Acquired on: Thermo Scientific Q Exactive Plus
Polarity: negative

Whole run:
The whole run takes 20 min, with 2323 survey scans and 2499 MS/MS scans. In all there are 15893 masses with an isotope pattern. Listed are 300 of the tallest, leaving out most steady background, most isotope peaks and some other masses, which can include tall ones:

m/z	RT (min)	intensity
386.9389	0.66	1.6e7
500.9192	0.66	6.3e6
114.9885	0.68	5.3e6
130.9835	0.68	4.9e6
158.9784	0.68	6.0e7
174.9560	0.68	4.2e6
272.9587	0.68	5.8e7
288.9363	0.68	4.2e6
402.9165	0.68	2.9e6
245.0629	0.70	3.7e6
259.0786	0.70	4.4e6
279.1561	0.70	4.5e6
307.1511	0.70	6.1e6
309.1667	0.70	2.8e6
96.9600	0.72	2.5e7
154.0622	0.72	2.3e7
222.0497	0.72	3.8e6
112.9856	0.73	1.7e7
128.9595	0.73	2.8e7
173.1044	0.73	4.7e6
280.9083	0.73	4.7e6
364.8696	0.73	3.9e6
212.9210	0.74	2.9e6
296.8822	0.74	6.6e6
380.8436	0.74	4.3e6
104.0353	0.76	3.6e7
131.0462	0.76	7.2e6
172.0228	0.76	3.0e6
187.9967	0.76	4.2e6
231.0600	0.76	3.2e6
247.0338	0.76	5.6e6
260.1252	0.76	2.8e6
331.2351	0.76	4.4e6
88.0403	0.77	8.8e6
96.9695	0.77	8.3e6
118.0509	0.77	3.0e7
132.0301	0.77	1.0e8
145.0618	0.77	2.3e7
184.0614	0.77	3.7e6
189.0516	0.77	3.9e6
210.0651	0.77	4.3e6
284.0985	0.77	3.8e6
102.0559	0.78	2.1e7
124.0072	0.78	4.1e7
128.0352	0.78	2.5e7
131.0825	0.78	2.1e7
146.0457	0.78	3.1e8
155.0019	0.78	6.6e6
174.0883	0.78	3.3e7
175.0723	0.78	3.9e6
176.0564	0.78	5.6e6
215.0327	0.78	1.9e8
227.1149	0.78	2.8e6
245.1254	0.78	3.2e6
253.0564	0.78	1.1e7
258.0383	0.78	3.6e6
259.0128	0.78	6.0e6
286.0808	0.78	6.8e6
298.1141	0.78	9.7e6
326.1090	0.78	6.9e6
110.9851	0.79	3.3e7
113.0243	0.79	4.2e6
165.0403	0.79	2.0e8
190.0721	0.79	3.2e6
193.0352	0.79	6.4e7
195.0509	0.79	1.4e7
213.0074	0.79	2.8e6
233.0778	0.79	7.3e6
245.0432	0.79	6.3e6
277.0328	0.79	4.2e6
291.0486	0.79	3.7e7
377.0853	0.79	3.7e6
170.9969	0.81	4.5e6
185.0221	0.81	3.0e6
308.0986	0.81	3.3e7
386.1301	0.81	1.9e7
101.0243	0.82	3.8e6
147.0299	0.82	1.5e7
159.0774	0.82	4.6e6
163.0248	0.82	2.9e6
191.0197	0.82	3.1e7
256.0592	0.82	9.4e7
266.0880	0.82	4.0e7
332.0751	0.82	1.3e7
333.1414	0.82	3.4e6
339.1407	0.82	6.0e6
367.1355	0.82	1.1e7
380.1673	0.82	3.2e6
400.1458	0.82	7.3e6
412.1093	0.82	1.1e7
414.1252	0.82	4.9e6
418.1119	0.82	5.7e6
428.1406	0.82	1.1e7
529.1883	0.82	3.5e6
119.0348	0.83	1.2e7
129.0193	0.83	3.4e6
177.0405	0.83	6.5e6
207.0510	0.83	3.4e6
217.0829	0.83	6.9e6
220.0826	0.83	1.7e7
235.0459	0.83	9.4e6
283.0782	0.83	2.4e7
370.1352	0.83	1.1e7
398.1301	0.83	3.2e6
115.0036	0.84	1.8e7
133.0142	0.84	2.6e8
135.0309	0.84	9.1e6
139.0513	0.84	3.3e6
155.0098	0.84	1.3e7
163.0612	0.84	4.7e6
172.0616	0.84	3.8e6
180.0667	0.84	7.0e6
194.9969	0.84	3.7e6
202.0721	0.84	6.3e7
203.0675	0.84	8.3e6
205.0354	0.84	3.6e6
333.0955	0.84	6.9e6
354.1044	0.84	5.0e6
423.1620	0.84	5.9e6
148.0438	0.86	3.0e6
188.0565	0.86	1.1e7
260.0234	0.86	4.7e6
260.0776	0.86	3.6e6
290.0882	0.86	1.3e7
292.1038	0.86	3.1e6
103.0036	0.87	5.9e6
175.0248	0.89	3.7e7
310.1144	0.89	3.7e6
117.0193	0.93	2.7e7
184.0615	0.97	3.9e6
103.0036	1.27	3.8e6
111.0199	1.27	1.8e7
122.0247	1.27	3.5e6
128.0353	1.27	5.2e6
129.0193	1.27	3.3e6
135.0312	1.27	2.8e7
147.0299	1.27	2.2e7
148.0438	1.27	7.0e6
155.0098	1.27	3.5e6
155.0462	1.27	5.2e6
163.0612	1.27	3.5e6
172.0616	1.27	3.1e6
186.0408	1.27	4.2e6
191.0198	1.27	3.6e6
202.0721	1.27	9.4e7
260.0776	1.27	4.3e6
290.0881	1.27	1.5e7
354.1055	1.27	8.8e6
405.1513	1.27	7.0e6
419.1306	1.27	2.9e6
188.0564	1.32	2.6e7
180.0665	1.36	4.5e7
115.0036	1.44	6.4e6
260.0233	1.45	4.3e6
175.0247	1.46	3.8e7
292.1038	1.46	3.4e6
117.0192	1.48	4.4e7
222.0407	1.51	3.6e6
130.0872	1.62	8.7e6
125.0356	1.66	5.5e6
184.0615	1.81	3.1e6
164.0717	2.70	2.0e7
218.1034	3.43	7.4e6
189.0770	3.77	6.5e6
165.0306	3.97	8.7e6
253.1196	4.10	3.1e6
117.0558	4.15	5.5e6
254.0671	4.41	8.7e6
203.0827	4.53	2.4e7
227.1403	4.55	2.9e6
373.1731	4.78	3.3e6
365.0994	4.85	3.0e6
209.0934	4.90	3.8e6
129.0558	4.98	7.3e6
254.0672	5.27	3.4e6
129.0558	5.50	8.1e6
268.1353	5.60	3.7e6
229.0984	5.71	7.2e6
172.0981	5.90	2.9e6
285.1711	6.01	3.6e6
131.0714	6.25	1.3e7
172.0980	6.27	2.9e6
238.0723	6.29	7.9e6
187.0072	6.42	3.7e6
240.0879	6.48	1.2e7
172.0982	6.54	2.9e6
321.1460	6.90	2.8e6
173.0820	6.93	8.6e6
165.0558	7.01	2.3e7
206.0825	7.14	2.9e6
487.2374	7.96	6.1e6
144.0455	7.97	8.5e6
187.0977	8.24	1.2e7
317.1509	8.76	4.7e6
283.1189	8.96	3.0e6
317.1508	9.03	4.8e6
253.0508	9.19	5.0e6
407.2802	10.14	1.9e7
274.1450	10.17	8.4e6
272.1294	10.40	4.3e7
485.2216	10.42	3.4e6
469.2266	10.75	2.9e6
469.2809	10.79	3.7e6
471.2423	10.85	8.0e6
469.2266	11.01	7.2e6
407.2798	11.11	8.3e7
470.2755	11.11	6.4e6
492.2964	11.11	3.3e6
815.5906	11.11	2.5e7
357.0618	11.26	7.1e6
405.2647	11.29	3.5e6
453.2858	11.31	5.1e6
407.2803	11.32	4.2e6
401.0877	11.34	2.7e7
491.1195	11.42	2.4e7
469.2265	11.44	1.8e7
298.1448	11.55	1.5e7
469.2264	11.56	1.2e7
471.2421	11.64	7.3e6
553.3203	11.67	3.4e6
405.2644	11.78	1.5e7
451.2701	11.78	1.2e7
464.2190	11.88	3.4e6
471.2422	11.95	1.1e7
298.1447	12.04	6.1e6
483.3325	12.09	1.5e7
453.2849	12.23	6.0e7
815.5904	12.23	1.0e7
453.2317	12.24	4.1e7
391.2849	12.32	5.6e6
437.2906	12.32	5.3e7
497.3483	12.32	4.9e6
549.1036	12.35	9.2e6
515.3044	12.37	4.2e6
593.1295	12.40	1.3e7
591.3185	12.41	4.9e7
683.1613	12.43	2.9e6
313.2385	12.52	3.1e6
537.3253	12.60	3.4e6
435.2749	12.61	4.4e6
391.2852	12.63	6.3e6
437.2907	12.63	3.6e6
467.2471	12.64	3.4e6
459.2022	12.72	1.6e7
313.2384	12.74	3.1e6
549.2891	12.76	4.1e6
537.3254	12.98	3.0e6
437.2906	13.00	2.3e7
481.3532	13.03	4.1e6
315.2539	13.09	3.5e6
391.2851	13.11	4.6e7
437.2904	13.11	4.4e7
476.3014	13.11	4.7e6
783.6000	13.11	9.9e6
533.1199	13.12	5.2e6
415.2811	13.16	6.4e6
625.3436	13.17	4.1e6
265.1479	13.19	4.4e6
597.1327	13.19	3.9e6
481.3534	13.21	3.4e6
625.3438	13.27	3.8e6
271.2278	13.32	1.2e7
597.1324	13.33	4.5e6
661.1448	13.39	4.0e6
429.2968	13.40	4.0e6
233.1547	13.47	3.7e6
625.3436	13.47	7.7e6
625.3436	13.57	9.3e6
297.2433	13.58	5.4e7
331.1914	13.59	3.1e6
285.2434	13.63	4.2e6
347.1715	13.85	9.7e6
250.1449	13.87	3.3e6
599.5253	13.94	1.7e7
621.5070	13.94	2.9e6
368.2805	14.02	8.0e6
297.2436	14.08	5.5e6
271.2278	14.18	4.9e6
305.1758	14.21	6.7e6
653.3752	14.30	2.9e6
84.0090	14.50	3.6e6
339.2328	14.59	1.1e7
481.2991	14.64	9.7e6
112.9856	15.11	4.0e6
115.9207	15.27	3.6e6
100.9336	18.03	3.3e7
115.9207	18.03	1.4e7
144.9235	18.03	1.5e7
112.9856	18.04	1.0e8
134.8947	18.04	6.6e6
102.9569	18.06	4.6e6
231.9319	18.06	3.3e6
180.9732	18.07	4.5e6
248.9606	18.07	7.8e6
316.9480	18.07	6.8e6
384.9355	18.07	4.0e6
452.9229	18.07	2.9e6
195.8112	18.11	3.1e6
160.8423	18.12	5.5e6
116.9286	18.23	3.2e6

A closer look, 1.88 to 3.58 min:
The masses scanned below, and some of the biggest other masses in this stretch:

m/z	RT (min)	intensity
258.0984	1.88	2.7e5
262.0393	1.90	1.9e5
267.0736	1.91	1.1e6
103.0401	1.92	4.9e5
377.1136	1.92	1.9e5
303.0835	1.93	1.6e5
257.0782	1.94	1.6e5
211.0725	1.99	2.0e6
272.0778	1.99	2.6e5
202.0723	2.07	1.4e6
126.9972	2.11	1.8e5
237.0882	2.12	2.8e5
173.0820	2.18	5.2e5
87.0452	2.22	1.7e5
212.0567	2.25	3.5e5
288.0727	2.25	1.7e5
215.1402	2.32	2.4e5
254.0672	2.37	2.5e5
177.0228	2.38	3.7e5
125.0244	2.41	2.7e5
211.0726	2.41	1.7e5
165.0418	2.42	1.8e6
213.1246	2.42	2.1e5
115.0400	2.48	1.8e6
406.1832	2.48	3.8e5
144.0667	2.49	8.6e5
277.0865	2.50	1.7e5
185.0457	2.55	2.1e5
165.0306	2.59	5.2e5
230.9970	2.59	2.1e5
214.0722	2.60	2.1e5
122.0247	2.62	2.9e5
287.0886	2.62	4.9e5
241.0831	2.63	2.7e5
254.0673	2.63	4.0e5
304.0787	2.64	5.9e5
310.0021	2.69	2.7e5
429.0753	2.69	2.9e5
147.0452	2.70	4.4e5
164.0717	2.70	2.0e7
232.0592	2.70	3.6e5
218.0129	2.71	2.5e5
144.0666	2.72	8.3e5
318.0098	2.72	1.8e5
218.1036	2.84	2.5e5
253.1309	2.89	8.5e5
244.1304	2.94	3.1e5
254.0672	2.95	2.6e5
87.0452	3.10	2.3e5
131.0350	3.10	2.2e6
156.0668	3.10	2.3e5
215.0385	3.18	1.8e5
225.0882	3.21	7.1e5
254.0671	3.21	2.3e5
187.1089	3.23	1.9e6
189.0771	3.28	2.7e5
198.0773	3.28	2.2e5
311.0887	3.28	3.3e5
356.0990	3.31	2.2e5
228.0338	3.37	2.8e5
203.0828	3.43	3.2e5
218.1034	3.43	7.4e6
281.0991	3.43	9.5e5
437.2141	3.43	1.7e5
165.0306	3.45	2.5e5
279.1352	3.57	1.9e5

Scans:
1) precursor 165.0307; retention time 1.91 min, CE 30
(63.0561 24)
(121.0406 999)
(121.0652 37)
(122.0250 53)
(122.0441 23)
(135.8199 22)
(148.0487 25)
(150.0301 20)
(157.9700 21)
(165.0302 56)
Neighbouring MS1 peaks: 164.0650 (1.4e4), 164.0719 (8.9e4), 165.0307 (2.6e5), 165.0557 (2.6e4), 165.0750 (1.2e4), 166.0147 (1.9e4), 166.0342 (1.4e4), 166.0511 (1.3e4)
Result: Likely formula C7H6N2O3 ([M-H]-, ion C7H5N2O3-). Confidence 0.98.
Peaks:
- 165.0302: precursor
- 122.0250: C6H4NO2- (loss of HNCO)
- 121.0406: C6H5N2O- (loss of CO2)

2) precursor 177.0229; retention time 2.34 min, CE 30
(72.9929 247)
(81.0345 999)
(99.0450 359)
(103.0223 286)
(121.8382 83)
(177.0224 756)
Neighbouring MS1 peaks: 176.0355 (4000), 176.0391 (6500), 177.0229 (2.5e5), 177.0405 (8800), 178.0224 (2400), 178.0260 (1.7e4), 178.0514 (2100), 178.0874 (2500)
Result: The ion is C6H9O4S-. Confidence 0.97.
Peaks:
- 177.0224: precursor
- 103.0223: C4H7OS- (loss of C2H2O3)
- 99.0450: C5H7O2- (loss of CH2O2S)
- 81.0345: C5H5O- (loss of CH4O3S)
- 72.9929: C2HO3-

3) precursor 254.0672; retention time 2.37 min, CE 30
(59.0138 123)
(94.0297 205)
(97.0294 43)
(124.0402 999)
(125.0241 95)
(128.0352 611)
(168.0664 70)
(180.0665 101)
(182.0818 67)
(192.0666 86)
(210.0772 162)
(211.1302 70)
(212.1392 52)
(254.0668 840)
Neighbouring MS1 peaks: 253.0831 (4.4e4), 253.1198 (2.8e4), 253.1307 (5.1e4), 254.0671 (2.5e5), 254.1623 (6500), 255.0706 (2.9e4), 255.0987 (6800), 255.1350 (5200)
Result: Likely formula C11H13NO6 ([M-H]-, ion C11H12NO6-). Confidence 1.00. Class: Carboxylic acids and derivatives.
Chance of each structure for C11H13NO6 [M-H]-:
- 2-[(2-methylfuran-3-carbonyl)amino]pentanedioic acid, Cc1occc1C(=O)NC(CCC(=O)O)C(=O)O 38%
- 2-[(5-methylfuran-3-carbonyl)amino]pentanedioic acid, Cc1cc(C(=O)NC(CCC(=O)O)C(=O)O)co1 11%
- 2-[(5-methylfuran-2-carbonyl)amino]pentanedioic acid, Cc1ccc(C(=O)NC(CCC(=O)O)C(=O)O)o1 6%
- none of these 45%
Peaks:
- 254.0668: precursor
- 210.0772: C10H12NO4- (loss of CO2)
- 192.0666: C10H10NO3- (loss of CH2O3)
- 182.0818: C9H12NO3- (loss of C2O3)
- 180.0665: C9H10NO3- (loss of C2H2O3)
- 168.0664: C8H10NO3- (loss of C3H2O3)
- 128.0352: C5H6NO3-
- 125.0241: C6H5O3-
- 124.0402: C6H6NO2-
- 97.0294: C5H5O2-
- 94.0297: C5H4NO-
- 59.0138: C2H3O2-

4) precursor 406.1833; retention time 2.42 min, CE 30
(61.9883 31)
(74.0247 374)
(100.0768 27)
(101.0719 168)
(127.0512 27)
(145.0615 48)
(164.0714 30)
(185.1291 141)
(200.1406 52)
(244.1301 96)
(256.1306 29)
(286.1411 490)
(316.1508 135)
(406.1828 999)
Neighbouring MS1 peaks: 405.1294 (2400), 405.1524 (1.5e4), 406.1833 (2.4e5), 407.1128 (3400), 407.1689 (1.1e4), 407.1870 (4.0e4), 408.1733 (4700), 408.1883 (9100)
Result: Likely formula C16H29N3O9 ([M-H]-, ion C16H28N3O9-). Confidence 0.97.
Peaks:
- 406.1828: precursor
- 316.1508: C13H22N3O6- (loss of C3H6O3)
- 286.1411: C12H20N3O5-
- 256.1306: C11H18N3O4-
- 244.1301: C10H18N3O4-
- 200.1406: C9H18N3O2-
- 185.1291: C9H17N2O2-
- 164.0714: C9H10NO2-
- 145.0615: C5H9N2O3-
- 127.0512: C5H7N2O2-
- 101.0719: C4H9N2O-
- 100.0768: C5H10NO-
- 74.0247: C2H4NO2-

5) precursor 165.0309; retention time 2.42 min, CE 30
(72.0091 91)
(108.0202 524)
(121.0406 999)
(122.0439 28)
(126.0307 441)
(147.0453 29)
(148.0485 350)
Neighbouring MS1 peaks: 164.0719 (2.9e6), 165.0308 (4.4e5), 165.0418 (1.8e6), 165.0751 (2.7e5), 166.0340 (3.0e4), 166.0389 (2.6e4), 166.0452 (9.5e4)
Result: Best ion formula, uncertain: C7H5N2O3-. The call may need more than this one scan. The spectrum may be mixed.

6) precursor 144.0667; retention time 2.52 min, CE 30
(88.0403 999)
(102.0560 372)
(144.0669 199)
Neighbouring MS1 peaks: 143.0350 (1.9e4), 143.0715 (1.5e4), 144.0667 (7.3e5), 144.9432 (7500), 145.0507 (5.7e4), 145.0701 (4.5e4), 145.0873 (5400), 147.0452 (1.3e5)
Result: Likely formula C6H11NO3 ([M-H]-, ion C6H10NO3-). Confidence 0.94.
Peaks:
- 144.0669: precursor
- 102.0560: C4H8NO2- (loss of C2H2O)
- 88.0403: C3H6NO2- (loss of C3H4O)

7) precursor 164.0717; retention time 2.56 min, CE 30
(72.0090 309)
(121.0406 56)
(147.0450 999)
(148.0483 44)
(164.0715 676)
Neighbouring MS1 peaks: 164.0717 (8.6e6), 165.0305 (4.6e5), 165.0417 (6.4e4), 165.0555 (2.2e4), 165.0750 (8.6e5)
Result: The ion is C9H10NO2-. Confidence 1.00. Class: Carboxylic acids and derivatives.
Peaks:
- 164.0715: precursor
- 147.0450: C9H7O2- (loss of NH3)
- 72.0090: C2H2NO2- (loss of C7H8)

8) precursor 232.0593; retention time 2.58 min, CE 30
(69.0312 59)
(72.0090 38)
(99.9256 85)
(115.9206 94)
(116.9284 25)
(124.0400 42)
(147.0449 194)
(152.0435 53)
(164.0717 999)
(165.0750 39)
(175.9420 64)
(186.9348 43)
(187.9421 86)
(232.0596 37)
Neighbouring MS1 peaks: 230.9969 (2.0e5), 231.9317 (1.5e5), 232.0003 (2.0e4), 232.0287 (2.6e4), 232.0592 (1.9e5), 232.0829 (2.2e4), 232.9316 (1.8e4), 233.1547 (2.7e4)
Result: Best structure, with high confidence: Phenylalanine, NC(Cc1ccccc1)C(=O)O (C9H11NO2, [M-H+HCOONa]-). This ion alone may not settle the call. Confidence 0.90.
Peaks:
- 232.0596: precursor
- 164.0717: C9H10NO2- (loss of CHNaO2)
- 147.0449: C9H7O2- (loss of CH4NNaO2)
- 124.0400: C6H6NO2-
- 69.0312: C2H6NaO-

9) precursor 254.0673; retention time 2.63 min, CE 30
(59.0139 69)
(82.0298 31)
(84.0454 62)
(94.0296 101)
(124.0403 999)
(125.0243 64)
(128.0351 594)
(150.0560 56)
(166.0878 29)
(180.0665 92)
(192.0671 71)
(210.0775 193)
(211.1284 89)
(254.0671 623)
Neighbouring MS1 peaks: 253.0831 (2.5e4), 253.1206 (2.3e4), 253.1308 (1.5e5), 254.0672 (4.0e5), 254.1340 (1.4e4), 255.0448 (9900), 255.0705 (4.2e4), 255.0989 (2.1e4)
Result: Likely formula C11H13NO6 ([M-H]-, ion C11H12NO6-). Confidence 0.99. Class: Carboxylic acids and derivatives.
Chance of each structure for C11H13NO6 [M-H]-:
- 2-[(2-methylfuran-3-carbonyl)amino]pentanedioic acid, Cc1occc1C(=O)NC(CCC(=O)O)C(=O)O 38%
- 2-[(5-methylfuran-3-carbonyl)amino]pentanedioic acid, Cc1cc(C(=O)NC(CCC(=O)O)C(=O)O)co1 11%
- 2-[(5-methylfuran-2-carbonyl)amino]pentanedioic acid, Cc1ccc(C(=O)NC(CCC(=O)O)C(=O)O)o1 6%
- none of these 45%
Peaks:
- 254.0671: precursor
- 210.0775: C10H12NO4- (loss of CO2)
- 192.0671: C10H10NO3- (loss of CH2O3)
- 180.0665: C9H10NO3- (loss of C2H2O3)
- 150.0560: C8H8NO2-
- 128.0351: C5H6NO3-
- 125.0243: C6H5O3-
- 124.0403: C6H6NO2-
- 94.0296: C5H4NO-
- 84.0454: C4H6NO-
- 59.0139: C2H3O2-

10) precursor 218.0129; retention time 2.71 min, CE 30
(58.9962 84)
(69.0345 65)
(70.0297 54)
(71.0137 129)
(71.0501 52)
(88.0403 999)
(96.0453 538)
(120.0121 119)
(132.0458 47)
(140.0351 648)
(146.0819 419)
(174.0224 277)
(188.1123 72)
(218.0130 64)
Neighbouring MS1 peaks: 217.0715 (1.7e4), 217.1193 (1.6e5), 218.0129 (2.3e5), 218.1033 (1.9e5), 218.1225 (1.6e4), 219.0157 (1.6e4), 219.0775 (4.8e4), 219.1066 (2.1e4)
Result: Likely formula C7H9NO5S ([M-H]-, ion C7H8NO5S-). Confidence 0.99.
Peaks:
- 218.0130: precursor
- 174.0224: C6H8NO3S- (loss of CO2)
- 140.0351: C6H6NO3- (loss of CH2O2S)
- 120.0121: C3H6NO2S- (loss of C4H2O3)
- 96.0453: C5H6NO-
- 88.0403: C3H6NO2-
- 71.0501: C4H7O-
- 71.0137: C3H3O2-
- 70.0297: C3H4NO-
- 69.0345: C4H5O-
- 58.9962: C2H3S-

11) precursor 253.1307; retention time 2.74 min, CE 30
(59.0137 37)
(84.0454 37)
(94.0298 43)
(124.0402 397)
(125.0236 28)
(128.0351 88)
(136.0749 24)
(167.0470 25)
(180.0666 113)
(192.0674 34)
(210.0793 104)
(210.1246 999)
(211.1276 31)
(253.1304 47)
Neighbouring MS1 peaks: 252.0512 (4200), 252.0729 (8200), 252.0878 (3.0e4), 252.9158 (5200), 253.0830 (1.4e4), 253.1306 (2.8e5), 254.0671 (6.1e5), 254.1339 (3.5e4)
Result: Likely formula C11H18N4O3 ([M-H]-, ion C11H17N4O3-). Confidence 0.81.
Peaks:
- 253.1304: precursor
- 210.1246: C10H16N3O2- (loss of HNCO)
- 180.0666: C9H10NO3- (loss of C2H7N3)
- 128.0351: C5H6NO3-
- 124.0402: C6H6NO2-
- 94.0298: C5H4NO-

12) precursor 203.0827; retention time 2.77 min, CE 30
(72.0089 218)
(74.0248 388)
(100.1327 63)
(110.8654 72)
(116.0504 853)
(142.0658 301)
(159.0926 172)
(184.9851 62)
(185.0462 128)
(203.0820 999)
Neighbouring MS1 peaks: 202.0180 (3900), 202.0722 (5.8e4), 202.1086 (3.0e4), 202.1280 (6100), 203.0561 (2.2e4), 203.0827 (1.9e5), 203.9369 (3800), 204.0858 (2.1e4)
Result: [M-H]-, C11H12N2O2, NC(Cc1c[nH]c2ccccc12)C(=O)O, Tryptophan [level 2].
Peaks:
- 203.0820: precursor
- 159.0926: C10H11N2- (loss of CO2)
- 142.0658: C10H8N- (loss of CH3NO2)
- 116.0504: C8H6N- (loss of C3H5NO2)
- 74.0248: C2H4NO2- glycinate
- 72.0089: C2H2NO2-

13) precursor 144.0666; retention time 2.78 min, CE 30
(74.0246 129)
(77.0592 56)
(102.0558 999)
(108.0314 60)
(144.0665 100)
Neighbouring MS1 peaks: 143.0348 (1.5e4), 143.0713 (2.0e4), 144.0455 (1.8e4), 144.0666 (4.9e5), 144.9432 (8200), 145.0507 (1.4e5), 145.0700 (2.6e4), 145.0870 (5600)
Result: Likely formula C6H11NO3 ([M-H]-, ion C6H10NO3-). Confidence 0.90.
Chance of each structure for C6H11NO3 [M-H]-:
- 4-acetamidobutanoate, CC(=O)NCCCC(=O)O 19%
- 2-[acetyl(ethyl)amino]acetic acid, CCN(CC(=O)O)C(C)=O (in silico) 7%
- 2-acetamidobutanoic acid, CCC(NC(C)=O)C(=O)O 6%
- none of these 68%
Peaks:
- 144.0665: precursor
- 102.0558: C4H8NO2- (loss of C2H2O)
- 74.0246: C2H4NO2- (loss of C4H6O)

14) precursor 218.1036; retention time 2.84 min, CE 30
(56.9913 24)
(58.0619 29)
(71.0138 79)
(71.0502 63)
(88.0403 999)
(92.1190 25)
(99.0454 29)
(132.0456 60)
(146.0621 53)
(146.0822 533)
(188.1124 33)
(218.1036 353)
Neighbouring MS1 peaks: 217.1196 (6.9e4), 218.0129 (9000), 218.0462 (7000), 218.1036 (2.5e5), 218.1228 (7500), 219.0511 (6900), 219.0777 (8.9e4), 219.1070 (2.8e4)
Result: pantothenic acid, C9H17NO5, [M-H]-, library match (level 2). SMILES CC(C)(CO)C(O)C(=O)NCCC(=O)O. Class: Organooxygen compounds.
Peaks:
- 218.1036: precursor
- 146.0822: C6H12NO3- (loss of C3H4O2)
- 99.0454: C5H7O2-
- 88.0403: C3H6NO2-
- 71.0502: C4H7O-
- 71.0138: C3H3O2-

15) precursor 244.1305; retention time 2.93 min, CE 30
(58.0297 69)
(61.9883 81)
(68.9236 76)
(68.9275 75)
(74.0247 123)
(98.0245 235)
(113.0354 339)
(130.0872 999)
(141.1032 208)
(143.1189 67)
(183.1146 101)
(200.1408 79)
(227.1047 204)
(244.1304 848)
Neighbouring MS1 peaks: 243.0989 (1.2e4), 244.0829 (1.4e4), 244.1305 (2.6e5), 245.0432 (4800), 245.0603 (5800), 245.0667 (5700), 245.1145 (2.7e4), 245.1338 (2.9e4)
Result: The ion is C10H18N3O4-. Confidence 1.00. Class: Carboxylic acids and derivatives.
Peaks:
- 244.1304: precursor
- 200.1408: C9H18N3O2- (loss of CO2)
- 183.1146: C9H15N2O2- (loss of CH3NO2)
- 143.1189: C7H15N2O-
- 141.1032: C7H13N2O-
- 130.0872: C6H12NO2-
- 113.0354: C4H5N2O2-
- 98.0245: C4H4NO2-
- 74.0247: C2H4NO2-
- 58.0297: C2H4NO-

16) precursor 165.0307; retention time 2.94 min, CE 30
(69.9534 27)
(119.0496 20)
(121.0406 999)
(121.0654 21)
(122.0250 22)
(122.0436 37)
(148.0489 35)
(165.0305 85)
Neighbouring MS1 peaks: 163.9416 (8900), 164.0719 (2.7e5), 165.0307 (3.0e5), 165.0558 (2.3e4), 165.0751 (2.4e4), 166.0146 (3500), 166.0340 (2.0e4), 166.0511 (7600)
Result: Likely formula C7H6N2O3 ([M-H]-, ion C7H5N2O3-). Confidence 0.99. Class: Pyridines and derivatives.
Peaks:
- 165.0305: precursor
- 121.0406: C6H5N2O- (loss of CO2)

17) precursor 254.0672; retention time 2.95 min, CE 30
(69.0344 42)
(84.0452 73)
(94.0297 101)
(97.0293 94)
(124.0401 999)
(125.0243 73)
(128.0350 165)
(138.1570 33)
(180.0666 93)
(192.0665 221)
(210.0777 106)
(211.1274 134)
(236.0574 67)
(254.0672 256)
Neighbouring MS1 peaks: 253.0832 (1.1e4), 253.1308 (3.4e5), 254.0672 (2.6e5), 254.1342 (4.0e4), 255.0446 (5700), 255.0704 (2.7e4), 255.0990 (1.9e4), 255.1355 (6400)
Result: Likely formula C11H13NO6 ([M-H]-, ion C11H12NO6-). Confidence 0.98. Class: Carboxylic acids and derivatives.
Chance of each structure for C11H13NO6 [M-H]-:
- 2-[(2-methylfuran-3-carbonyl)amino]pentanedioic acid, Cc1occc1C(=O)NC(CCC(=O)O)C(=O)O 38%
- 2-[(5-methylfuran-3-carbonyl)amino]pentanedioic acid, Cc1cc(C(=O)NC(CCC(=O)O)C(=O)O)co1 11%
- 2-[(5-methylfuran-2-carbonyl)amino]pentanedioic acid, Cc1ccc(C(=O)NC(CCC(=O)O)C(=O)O)o1 6%
- none of these 45%
Peaks:
- 254.0672: precursor
- 210.0777: C10H12NO4- (loss of CO2)
- 192.0665: C10H10NO3- (loss of CH2O3)
- 180.0666: C9H10NO3- (loss of C2H2O3)
- 128.0350: C5H6NO3-
- 125.0243: C6H5O3-
- 124.0401: C6H6NO2-
- 97.0293: C5H5O2-
- 94.0297: C5H4NO-
- 84.0452: C4H6NO-
- 69.0344: C4H5O-

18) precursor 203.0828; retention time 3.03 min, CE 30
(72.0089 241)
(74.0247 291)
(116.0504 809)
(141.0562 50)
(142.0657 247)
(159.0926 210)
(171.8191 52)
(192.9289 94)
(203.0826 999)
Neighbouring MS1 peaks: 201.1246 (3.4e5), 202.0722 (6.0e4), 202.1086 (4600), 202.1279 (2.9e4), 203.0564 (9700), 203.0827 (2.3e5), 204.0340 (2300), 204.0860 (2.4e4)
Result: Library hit: Tryptophan; C11H12N2O2; [M-H]-; c12ccccc1c(CC(N)C(=O)O)c[nH]2. Compound class: Organoheterocyclic compounds > Indoles and derivatives.
Peaks:
- 203.0826: precursor
- 159.0926: C10H11N2- (loss of CO2)
- 142.0657: C10H8N- (loss of CH3NO2)
- 116.0504: C8H6N- (loss of C3H5NO2)
- 74.0247: C2H4NO2- glycinate
- 72.0089: C2H2NO2-

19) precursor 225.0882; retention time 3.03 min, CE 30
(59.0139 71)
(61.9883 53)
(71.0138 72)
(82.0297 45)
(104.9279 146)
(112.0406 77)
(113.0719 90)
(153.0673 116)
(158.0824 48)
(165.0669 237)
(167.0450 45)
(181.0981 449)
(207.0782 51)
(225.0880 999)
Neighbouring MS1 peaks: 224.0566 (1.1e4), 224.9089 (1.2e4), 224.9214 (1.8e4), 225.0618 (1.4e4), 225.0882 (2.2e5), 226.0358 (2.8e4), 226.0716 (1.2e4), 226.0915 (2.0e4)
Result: The ion is C10H13N2O4-. Confidence 1.00.
Peaks:
- 225.0880: precursor
- 207.0782: C10H11N2O3- (loss of H2O)
- 181.0981: C9H13N2O2- (loss of CO2)
- 165.0669: C8H9N2O2- (loss of C2H4O2)
- 158.0824: C7H12NO3- (loss of C3HNO)
- 153.0673: C7H9N2O2- (loss of C3H4O2)
- 113.0719: C5H9N2O-
- 112.0406: C5H6NO2-
- 82.0297: C4H4NO-
- 71.0138: C3H3O2-
- 59.0139: C2H3O2-

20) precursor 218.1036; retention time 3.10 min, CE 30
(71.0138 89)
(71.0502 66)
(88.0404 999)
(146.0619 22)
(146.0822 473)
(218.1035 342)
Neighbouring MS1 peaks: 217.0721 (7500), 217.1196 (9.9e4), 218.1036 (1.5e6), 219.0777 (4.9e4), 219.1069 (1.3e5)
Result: Neutral formula C9H17NO5 ([M-H]-); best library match pantothenic acid, SMILES CC(C)(CO)C(O)C(=O)NCCC(=O)O.
Peaks:
- 218.1035: precursor
- 146.0822: C6H12NO3- (loss of C3H4O2)
- 88.0404: C3H6NO2-
- 71.0502: C4H7O-
- 71.0138: C3H3O2-

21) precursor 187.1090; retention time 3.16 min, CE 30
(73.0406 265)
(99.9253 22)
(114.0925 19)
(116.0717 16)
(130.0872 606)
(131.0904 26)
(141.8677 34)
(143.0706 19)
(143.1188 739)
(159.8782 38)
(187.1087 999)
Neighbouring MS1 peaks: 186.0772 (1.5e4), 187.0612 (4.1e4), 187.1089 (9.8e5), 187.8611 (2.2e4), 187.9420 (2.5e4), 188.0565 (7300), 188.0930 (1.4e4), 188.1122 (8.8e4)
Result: The ion is C8H15N2O3-. Confidence 1.00. Class: Carboxylic acids and derivatives.
Peaks:
- 187.1087: precursor
- 143.1188: C7H15N2O- (loss of CO2)
- 130.0872: C6H12NO2- (loss of C2H3NO)
- 73.0406: C2H5N2O-

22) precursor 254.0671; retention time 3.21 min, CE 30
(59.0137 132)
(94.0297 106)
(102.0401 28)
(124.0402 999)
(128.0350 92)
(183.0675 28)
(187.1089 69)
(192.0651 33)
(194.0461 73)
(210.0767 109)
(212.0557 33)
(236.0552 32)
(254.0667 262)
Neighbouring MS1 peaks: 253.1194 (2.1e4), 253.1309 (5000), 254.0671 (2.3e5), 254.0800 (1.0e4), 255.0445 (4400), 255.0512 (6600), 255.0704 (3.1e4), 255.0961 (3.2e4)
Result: Likely formula C11H13NO6 ([M-H]-, ion C11H12NO6-). Confidence 0.95.
Chance of each structure for C11H13NO6 [M-H]-:
- O=Cc1ccc(CO)n1C(CCC(=O)O)C(=O)O (in silico) 19%
- 2-(3-hydroxy-2-methyl-4-oxo-1-pyridinyl)pentanedioic acid, Cc1c(O)c(=O)ccn1C(CCC(=O)O)C(=O)O 3%
- none of these 78%
Peaks:
- 254.0667: precursor
- 210.0767: C10H12NO4- (loss of CO2)
- 194.0461: C9H8NO4- (loss of C2H4O2)
- 128.0350: C5H6NO3-
- 124.0402: C6H6NO2-
- 94.0297: C5H4NO-
- 59.0137: C2H3O2-

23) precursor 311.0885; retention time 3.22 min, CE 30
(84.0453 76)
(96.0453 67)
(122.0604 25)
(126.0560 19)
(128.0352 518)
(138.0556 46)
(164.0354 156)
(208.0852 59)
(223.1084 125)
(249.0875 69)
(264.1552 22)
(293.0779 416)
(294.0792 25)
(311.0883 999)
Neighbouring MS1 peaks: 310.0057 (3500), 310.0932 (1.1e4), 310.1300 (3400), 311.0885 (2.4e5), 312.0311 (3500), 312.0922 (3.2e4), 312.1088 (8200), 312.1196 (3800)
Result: Likely formula C13H16N2O7 ([M-H]-, ion C13H15N2O7-). Confidence 0.99. Class: Carboxylic acids and derivatives.
Peaks:
- 311.0883: precursor
- 293.0779: C13H13N2O6- (loss of H2O)
- 249.0875: C12H13N2O4- (loss of CH2O3)
- 223.1084: C11H15N2O3- (loss of C2O4)
- 208.0852: C10H12N2O3-•
- 164.0354: C8H6NO3-
- 138.0556: C7H8NO2-
- 128.0352: C5H6NO3-
- 122.0604: C7H8NO-
- 96.0453: C5H6NO-
- 84.0453: C4H6NO-

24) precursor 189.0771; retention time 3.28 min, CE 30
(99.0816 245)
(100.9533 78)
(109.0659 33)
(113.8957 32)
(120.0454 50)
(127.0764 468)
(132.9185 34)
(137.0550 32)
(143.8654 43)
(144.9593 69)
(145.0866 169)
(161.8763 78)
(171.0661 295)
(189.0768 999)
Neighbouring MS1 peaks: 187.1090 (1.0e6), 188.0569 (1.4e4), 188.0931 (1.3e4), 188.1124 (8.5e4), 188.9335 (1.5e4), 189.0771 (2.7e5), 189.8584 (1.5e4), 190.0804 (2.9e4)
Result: Likely formula C8H14O5 ([M-H]-, ion C8H13O5-). Confidence 0.97.
Chance of each structure for C8H14O5 [M-H]-:
- 2-hydroxyoctanedioic acid, O=C(O)CCCCCC(O)C(=O)O 12%
- none of these 88%
Peaks:
- 189.0768: precursor
- 171.0661: C8H11O4- (loss of H2O)
- 145.0866: C7H13O3- (loss of CO2)
- 127.0764: C7H11O2- (loss of CH2O3)
- 109.0659: C7H9O- (loss of CH4O4)
- 99.0816: C6H11O- (loss of C2H2O4)

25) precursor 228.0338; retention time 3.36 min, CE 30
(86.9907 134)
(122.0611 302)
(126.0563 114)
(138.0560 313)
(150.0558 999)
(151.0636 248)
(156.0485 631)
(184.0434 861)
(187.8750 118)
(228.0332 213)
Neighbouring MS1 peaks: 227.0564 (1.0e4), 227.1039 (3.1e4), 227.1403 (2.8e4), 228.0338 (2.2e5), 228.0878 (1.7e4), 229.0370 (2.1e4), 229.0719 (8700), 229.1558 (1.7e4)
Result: Likely formula C9H11NO4S ([M-H]-, ion C9H10NO4S-). Confidence 0.97.
Chance of each structure for C9H11NO4S [M-H]-:
- CC1=C(O)C(=O)C2(C)SCC(C(=O)O)N12 8%
- CC1(C)SC2C(C=O)C(=O)N2C1C(=O)O (in silico) 4%
- none of these 88%
Peaks:
- 228.0332: precursor
- 184.0434: C8H10NO2S- (loss of CO2)
- 156.0485: C7H10NOS- (loss of C2O3)
- 151.0636: C8H9NO2-•
- 150.0558: C8H8NO2- (loss of CH2O2S)
- 138.0560: C7H8NO2- (loss of C2H2O2S)
- 126.0563: C6H8NO2-
- 122.0611: C7H8NO-
- 86.9907: C3H3OS-

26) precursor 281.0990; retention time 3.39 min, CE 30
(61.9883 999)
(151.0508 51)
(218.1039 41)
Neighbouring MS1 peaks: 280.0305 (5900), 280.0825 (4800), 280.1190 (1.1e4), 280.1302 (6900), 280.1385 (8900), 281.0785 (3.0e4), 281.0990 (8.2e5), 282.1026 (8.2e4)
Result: This mass peaks at the same time as that of scan 20, and the two masses fit one molecule, C9H17NO5, as [M-H]- there and [M+NO3]- here. That would make the ion C9H17N2O8-.
Peaks:
- 151.0508: C7H7N2O2-

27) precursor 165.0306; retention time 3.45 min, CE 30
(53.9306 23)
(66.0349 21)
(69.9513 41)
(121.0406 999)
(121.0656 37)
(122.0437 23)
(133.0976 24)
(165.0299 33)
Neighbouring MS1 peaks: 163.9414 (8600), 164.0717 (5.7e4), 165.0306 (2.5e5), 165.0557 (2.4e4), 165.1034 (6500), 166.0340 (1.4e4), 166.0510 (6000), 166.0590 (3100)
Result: Likely formula C7H6N2O3 ([M-H]-, ion C7H5N2O3-). Confidence 0.99.
Peaks:
- 165.0299: precursor
- 121.0406: C6H5N2O- (loss of CO2)

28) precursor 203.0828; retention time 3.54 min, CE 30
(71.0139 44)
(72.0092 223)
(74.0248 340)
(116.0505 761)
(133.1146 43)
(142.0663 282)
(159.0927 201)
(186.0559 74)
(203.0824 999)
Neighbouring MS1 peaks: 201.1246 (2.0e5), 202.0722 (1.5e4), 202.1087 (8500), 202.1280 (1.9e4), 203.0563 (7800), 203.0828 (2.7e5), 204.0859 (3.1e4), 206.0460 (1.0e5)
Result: [M-H]- of Tryptophan (C11H12N2O2); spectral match. NC(Cc1c[nH]c2ccccc12)C(=O)O.
Peaks:
- 203.0824: precursor
- 186.0559: C11H8NO2- (loss of NH3)
- 159.0927: C10H11N2- (loss of CO2)
- 142.0663: C10H8N- (loss of CH3NO2)
- 116.0505: C8H6N- (loss of C3H5NO2)
- 74.0248: C2H4NO2- glycinate
- 72.0092: C2H2NO2-

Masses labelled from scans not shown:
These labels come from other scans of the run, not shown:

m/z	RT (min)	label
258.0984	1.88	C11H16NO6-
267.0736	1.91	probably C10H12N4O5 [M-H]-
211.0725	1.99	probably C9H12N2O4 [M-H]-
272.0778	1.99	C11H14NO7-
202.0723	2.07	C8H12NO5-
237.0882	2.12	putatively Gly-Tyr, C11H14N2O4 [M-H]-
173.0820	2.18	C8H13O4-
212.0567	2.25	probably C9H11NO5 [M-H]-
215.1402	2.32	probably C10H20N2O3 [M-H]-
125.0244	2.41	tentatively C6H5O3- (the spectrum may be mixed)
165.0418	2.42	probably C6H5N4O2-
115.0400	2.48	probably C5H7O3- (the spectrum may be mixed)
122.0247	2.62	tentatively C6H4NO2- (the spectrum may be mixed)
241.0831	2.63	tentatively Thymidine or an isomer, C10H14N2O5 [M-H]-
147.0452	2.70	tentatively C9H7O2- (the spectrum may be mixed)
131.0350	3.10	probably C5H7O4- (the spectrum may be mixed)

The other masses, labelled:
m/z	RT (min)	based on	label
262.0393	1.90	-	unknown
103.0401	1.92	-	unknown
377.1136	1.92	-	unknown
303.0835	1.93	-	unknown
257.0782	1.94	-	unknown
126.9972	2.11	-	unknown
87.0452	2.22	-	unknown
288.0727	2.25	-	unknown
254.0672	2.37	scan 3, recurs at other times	probably C11H13NO6 [M-H]- (perhaps background, or a peak's tail)
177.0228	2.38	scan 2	C6H9O4S-
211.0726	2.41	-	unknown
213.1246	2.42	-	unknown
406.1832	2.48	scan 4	probably C16H29N3O9 [M-H]-
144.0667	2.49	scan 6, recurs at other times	probably C6H11NO3 [M-H]- (perhaps background, or a peak's tail)
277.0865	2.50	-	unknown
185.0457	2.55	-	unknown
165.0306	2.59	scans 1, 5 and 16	probably C7H6N2O3 [M-H]-
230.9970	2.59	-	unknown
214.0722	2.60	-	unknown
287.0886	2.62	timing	probably [M+HCOO]- of the molecule that gives 241.0831 (tentatively Thymidine or an isomer)
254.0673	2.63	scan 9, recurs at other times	probably C11H13NO6 [M-H]- (perhaps background, or a peak's tail)
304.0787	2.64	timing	probably [M+NO3]- of the molecule that gives 241.0831 (tentatively Thymidine or an isomer)
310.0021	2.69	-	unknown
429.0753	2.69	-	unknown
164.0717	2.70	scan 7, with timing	probably [M-H]- of the molecule that gives 232.0592 (likely Phenylalanine)
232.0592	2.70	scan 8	likely Phenylalanine, C9H11NO2 [M-H+HCOONa]-
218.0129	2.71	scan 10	probably C7H9NO5S [M-H]-
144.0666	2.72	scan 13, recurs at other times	probably C6H11NO3 [M-H]- (perhaps background, or a peak's tail)
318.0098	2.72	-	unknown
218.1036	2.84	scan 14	putatively pantothenic acid, C9H17NO5 [M-H]-
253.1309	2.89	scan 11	probably C11H18N4O3 [M-H]-
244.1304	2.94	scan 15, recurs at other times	C10H18N3O4- (perhaps background, or a peak's tail)
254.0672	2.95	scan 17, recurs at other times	probably C11H13NO6 [M-H]- (perhaps background, or a peak's tail)
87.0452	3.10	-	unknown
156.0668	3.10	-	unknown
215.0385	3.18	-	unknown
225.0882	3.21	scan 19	C10H13N2O4-
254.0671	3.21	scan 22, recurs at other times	probably C11H13NO6 [M-H]- (perhaps background, or a peak's tail)
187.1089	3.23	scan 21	C8H15N2O3-
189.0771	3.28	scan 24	probably C8H14O5 [M-H]-
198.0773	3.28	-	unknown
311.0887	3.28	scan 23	probably C13H16N2O7 [M-H]-
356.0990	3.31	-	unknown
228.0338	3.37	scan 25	probably C9H11NO4S [M-H]-
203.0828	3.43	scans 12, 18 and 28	putatively Tryptophan, C11H12N2O2 [M-H]-
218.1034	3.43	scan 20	putatively pantothenic acid, C9H17NO5 [M-H]-
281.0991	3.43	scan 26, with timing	probably [M+NO3]- of the molecule that gives 218.1034 (putatively pantothenic acid)
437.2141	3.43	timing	probably [2M-H]- of the molecule that gives 218.1034 (putatively pantothenic acid)
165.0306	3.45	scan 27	probably C7H6N2O3 [M-H]-
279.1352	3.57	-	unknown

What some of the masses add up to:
- At 2.63 min, 3 masses probably come from one molecule, tentatively Thymidine or an isomer (C10H14N2O5): 241.0831 [M-H]-, 287.0886 [M+HCOO]- and 304.0787 [M+NO3]-.
- At 2.70 min, 2 masses probably come from one molecule, likely Phenylalanine (C9H11NO2): 232.0592 [M-H+HCOONa]- and 164.0717 [M-H]-.
- At 3.43 min, 3 masses probably come from one molecule, putatively pantothenic acid (C9H17NO5): 218.1034 [M-H]-, 281.0991 [M+NO3]- and 437.2141 [2M-H]-.